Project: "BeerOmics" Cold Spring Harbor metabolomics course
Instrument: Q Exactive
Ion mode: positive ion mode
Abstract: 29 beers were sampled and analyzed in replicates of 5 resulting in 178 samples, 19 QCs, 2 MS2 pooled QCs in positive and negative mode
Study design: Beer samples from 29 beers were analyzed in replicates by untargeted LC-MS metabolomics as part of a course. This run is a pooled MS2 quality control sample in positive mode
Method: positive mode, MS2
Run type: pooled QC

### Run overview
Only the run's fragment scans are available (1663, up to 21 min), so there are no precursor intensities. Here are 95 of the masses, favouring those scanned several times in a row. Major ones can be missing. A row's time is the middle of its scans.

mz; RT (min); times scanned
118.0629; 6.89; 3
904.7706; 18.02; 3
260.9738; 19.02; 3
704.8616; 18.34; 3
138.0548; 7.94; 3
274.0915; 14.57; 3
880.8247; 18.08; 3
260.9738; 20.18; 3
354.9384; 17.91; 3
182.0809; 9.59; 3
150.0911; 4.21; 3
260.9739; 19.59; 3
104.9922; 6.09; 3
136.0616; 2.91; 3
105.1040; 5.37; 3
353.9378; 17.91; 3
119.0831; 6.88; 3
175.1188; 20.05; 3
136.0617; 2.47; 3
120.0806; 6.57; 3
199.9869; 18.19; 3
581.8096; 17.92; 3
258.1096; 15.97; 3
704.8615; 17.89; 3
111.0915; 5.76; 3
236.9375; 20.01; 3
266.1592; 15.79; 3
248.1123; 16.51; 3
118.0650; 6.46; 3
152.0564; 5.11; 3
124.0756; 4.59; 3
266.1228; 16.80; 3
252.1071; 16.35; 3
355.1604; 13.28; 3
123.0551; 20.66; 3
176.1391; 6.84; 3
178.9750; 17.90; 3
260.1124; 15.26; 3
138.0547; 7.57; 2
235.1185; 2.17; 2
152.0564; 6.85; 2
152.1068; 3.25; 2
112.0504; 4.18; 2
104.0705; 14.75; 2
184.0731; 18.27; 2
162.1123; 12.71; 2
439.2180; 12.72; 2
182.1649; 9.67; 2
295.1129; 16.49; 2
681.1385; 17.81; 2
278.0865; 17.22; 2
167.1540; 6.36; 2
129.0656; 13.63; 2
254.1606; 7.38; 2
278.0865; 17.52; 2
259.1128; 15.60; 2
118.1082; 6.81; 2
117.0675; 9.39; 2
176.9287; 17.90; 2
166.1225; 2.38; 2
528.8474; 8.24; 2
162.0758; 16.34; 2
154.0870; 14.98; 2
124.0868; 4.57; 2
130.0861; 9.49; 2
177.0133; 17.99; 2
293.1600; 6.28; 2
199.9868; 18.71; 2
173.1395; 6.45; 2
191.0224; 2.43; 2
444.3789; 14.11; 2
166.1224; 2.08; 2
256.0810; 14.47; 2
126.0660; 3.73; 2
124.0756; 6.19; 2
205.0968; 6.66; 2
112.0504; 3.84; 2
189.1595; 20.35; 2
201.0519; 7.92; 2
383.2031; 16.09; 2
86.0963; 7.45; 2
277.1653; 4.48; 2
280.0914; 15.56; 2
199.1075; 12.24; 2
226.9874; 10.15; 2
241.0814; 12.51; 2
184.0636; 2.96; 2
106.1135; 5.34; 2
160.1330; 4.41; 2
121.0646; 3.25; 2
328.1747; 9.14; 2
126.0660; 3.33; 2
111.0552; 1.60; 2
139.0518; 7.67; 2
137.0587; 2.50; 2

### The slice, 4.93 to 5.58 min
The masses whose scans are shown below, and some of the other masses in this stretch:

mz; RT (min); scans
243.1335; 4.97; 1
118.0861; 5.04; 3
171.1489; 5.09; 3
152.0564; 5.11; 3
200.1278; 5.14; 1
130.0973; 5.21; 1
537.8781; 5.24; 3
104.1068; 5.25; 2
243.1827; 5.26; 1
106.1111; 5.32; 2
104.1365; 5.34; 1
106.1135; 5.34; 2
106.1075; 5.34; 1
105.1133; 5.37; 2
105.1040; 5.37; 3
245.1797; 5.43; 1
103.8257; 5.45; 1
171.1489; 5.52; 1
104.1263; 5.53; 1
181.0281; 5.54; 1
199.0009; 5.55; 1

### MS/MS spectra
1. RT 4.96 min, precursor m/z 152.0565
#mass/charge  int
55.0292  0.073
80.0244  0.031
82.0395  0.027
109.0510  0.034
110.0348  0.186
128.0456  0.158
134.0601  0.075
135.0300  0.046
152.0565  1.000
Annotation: The ion is C5H6N5O+. Likely class: Imidazopyrimidines.
Peak assignments:
152.0565 C5H6N5O+ (precursor)
135.0300 C5H3N4O+ (loss of NH3)
110.0348 C4H4N3O+ (loss of CH2N2)
109.0510 C4H5N4+ (loss of HNCO)
82.0395 C3H4N3+ (loss of C2H2N2O)
80.0244 C3H2N3+ (loss of C2H4N2O)
55.0292 C2H3N2+ (loss of C3H3N3O)

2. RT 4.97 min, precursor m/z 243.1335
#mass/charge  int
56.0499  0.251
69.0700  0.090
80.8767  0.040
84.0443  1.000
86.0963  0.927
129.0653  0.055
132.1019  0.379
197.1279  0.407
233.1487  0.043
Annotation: The ion is C11H19N2O4+. Likely class: Carboxylic acids and derivatives.
Peak assignments:
197.1279 C10H17N2O2+ (loss of CH2O2)
132.1019 C6H14NO2+
129.0653 C5H9N2O2+
86.0963 C5H12N+
84.0443 C4H6NO+
69.0700 C5H9+
56.0499 C3H6N+

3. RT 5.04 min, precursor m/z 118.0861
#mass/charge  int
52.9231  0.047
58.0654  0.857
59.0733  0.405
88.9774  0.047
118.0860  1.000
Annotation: The ion is C5H12NO2+.
Peak assignments:
118.0860 C5H12NO2+ (precursor)
58.0654 C3H8N+ (loss of C2H4O2)

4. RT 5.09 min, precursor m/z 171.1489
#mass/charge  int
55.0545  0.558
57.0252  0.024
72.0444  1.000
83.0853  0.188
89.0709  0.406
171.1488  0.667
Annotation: C9H19N2O+; most likely C9H18N2O as [M+H]+. No structure assigned.
Peak assignments:
171.1488 C9H19N2O+ (precursor)
89.0709 C3H9N2O+ (loss of C6H10)
83.0853 C6H11+ (loss of C3H8N2O)
72.0444 C3H6NO+ (loss of C6H13N)
55.0545 C4H7+
Ranked candidates for C9H18N2O [M+H]+:
3-Cyclohexyl-1,1-dimethylurea, CN(C)C(=O)NC1CCCCC1, p=0.26
other, p=0.74

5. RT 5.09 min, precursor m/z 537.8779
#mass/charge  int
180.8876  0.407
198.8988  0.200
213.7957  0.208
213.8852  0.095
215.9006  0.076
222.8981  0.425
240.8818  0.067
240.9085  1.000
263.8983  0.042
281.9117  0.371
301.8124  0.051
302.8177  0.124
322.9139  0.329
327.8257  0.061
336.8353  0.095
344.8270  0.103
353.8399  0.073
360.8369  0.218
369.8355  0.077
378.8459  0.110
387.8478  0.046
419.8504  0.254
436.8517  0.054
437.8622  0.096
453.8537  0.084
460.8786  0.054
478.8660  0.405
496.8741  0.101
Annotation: Reads as inorganic or metal-containing ion.

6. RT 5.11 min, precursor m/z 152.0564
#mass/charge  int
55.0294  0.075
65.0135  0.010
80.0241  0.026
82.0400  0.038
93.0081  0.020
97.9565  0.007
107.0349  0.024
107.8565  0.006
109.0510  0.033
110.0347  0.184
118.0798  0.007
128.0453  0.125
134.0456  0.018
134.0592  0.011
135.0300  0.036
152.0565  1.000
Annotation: The ion is C5H6N5O+. Likely class: Imidazopyrimidines.
Peak assignments:
152.0565 C5H6N5O+ (precursor)
135.0300 C5H3N4O+ (loss of NH3)
134.0456 C5H4N5+ (loss of H2O)
110.0347 C4H4N3O+ (loss of CH2N2)
109.0510 C4H5N4+ (loss of HNCO)
107.0349 C4H3N4+ (loss of CH3NO)
93.0081 C4HN2O+ (loss of CH5N3)
82.0400 C3H4N3+ (loss of C2H2N2O)
80.0241 C3H2N3+ (loss of C2H4N2O)
65.0135 C3HN2+ (loss of C2H5N3O)
55.0294 C2H3N2+ (loss of C3H3N3O)

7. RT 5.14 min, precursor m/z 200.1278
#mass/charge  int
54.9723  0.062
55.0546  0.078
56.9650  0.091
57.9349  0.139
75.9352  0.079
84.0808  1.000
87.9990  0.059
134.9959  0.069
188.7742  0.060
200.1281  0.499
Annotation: C10H18NO3+; most likely C10H17NO3 as [M+H]+. No structure assigned.
Peak assignments:
200.1281 C10H18NO3+ (precursor)
84.0808 C5H10N+
55.0546 C4H7+

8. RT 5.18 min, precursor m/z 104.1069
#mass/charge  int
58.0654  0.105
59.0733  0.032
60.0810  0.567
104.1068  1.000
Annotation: [M]+ of C5H14NO; a weak lead is Choline, C[N+](C)(C)CCO or something close to it. Likely class: Organonitrogen compounds.
Peak assignments:
104.1068 C5H14NO+ (precursor)
60.0810 C3H10N+ (loss of C2H4O)
58.0654 C3H8N+ (loss of C2H6O)
Ranked candidates for C5H14NO [M]+:
Choline, C[N+](C)(C)CCO, p=0.47
other, p=0.53

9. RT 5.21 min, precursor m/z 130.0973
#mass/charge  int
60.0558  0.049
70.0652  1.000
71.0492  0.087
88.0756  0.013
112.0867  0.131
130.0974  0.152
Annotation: C5H12N3O+; most likely C5H11N3O as [M+H]+. No structure assigned.
Peak assignments:
130.0974 C5H12N3O+ (precursor)
112.0867 C5H10N3+ (loss of H2O)
71.0492 C4H7O+ (loss of CH5N3)
70.0652 C4H8N+ (loss of CH4N2O)
Ranked candidates for C5H11N3O [M+H]+:
4-guanidinobutanal, N=C(N)NCCCC=O, p=0.30
2-hydroxypyrrolidine-1-carboximidamide, N=C(N)N1CCCC1O, p=0.15
other, p=0.55

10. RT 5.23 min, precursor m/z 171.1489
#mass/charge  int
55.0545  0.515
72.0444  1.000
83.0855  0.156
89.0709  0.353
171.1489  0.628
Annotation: C9H19N2O+; most likely C9H18N2O as [M+H]+. No structure assigned.
Peak assignments:
171.1489 C9H19N2O+ (precursor)
89.0709 C3H9N2O+ (loss of C6H10)
83.0855 C6H11+ (loss of C3H8N2O)
72.0444 C3H6NO+ (loss of C6H13N)
55.0545 C4H7+
Ranked candidates for C9H18N2O [M+H]+:
3-Cyclohexyl-1,1-dimethylurea, CN(C)C(=O)NC1CCCCC1, p=0.26
other, p=0.74

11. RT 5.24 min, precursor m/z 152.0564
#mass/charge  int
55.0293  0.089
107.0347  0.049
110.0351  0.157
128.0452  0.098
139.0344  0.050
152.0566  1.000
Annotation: The ion is C5H6N5O+.
Peak assignments:
152.0566 C5H6N5O+ (precursor)
110.0351 C4H4N3O+ (loss of CH2N2)
107.0347 C4H3N4+ (loss of CH3NO)
55.0293 C2H3N2+ (loss of C3H3N3O)

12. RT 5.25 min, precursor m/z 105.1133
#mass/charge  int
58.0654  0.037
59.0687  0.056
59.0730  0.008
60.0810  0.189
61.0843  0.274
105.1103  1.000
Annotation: By mass alone: 60.0810 C3H10N+, 58.0654 C3H8N+.

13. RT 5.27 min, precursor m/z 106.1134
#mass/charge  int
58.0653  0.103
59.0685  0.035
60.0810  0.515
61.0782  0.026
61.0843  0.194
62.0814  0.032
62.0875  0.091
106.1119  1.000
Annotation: Likely Choline, C[N+](C)(C)CCO (C5H14NO, [M]+). Likely class: Organonitrogen compounds. What was isolated is the M+2 isotope of that ion.

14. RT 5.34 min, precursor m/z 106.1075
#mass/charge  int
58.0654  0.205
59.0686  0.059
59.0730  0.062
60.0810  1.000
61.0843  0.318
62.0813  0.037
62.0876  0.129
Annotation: Not annotated.

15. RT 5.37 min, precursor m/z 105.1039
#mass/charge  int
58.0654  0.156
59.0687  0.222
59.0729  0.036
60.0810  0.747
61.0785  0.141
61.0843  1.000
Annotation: By mass alone: 60.0810 C3H10N+, 58.0654 C3H8N+.

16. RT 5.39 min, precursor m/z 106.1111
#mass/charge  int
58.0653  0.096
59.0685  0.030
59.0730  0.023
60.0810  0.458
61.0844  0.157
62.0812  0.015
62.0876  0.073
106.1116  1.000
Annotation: By mass alone: 60.0810 C3H10N+.

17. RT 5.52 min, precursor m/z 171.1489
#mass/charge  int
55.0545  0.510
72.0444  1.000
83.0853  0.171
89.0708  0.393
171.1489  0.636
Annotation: C9H19N2O+; most likely C9H18N2O as [M+H]+. No structure assigned.
Peak assignments:
171.1489 C9H19N2O+ (precursor)
89.0708 C3H9N2O+ (loss of C6H10)
83.0853 C6H11+ (loss of C3H8N2O)
72.0444 C3H6NO+ (loss of C6H13N)
55.0545 C4H7+
Ranked candidates for C9H18N2O [M+H]+:
3-Cyclohexyl-1,1-dimethylurea, CN(C)C(=O)NC1CCCCC1, p=0.26
other, p=0.74

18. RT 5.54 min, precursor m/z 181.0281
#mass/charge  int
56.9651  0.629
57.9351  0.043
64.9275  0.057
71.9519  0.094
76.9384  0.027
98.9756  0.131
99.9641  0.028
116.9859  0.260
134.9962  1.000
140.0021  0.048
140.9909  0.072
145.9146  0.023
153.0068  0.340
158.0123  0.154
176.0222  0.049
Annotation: Likely calcium adduct ion: CaC6H9N2O2+.

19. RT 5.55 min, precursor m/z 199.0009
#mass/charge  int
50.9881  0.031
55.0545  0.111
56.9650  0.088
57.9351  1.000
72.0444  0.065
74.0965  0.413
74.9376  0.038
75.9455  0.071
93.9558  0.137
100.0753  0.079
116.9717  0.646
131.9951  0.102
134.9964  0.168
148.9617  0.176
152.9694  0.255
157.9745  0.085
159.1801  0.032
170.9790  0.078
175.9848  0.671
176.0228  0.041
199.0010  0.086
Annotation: Reads as inorganic or metal-containing ion.

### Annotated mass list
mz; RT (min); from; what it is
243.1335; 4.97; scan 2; C11H19N2O4+
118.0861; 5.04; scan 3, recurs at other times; C5H12NO2+ (perhaps background, or a peak's tail)
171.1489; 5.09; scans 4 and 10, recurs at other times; probably C9H18N2O [M+H]+ (perhaps background, or a peak's tail)
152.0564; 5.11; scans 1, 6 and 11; C5H6N5O+
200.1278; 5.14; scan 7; probably C10H17NO3 [M+H]+
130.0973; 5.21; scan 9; probably C5H11N3O [M+H]+
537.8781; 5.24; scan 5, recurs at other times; probably an inorganic or metal-containing ion (perhaps background, or a peak's tail)
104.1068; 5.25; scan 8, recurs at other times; tentatively Choline or an isomer, C5H14NO [M]+ (perhaps background, or a peak's tail)
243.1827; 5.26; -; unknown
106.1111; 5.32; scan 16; unknown
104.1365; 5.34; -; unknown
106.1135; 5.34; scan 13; perhaps an isotope peak of C5H14NO+
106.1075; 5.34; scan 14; unknown
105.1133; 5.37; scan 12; unknown
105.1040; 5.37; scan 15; unknown
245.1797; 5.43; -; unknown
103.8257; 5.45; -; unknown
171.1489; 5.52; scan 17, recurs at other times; probably C9H18N2O [M+H]+ (perhaps background, or a peak's tail)
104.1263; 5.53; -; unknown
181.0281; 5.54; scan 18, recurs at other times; probably a calcium adduct ion (perhaps background, or a peak's tail)
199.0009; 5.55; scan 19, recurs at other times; probably an inorganic or metal-containing ion (perhaps background, or a peak's tail)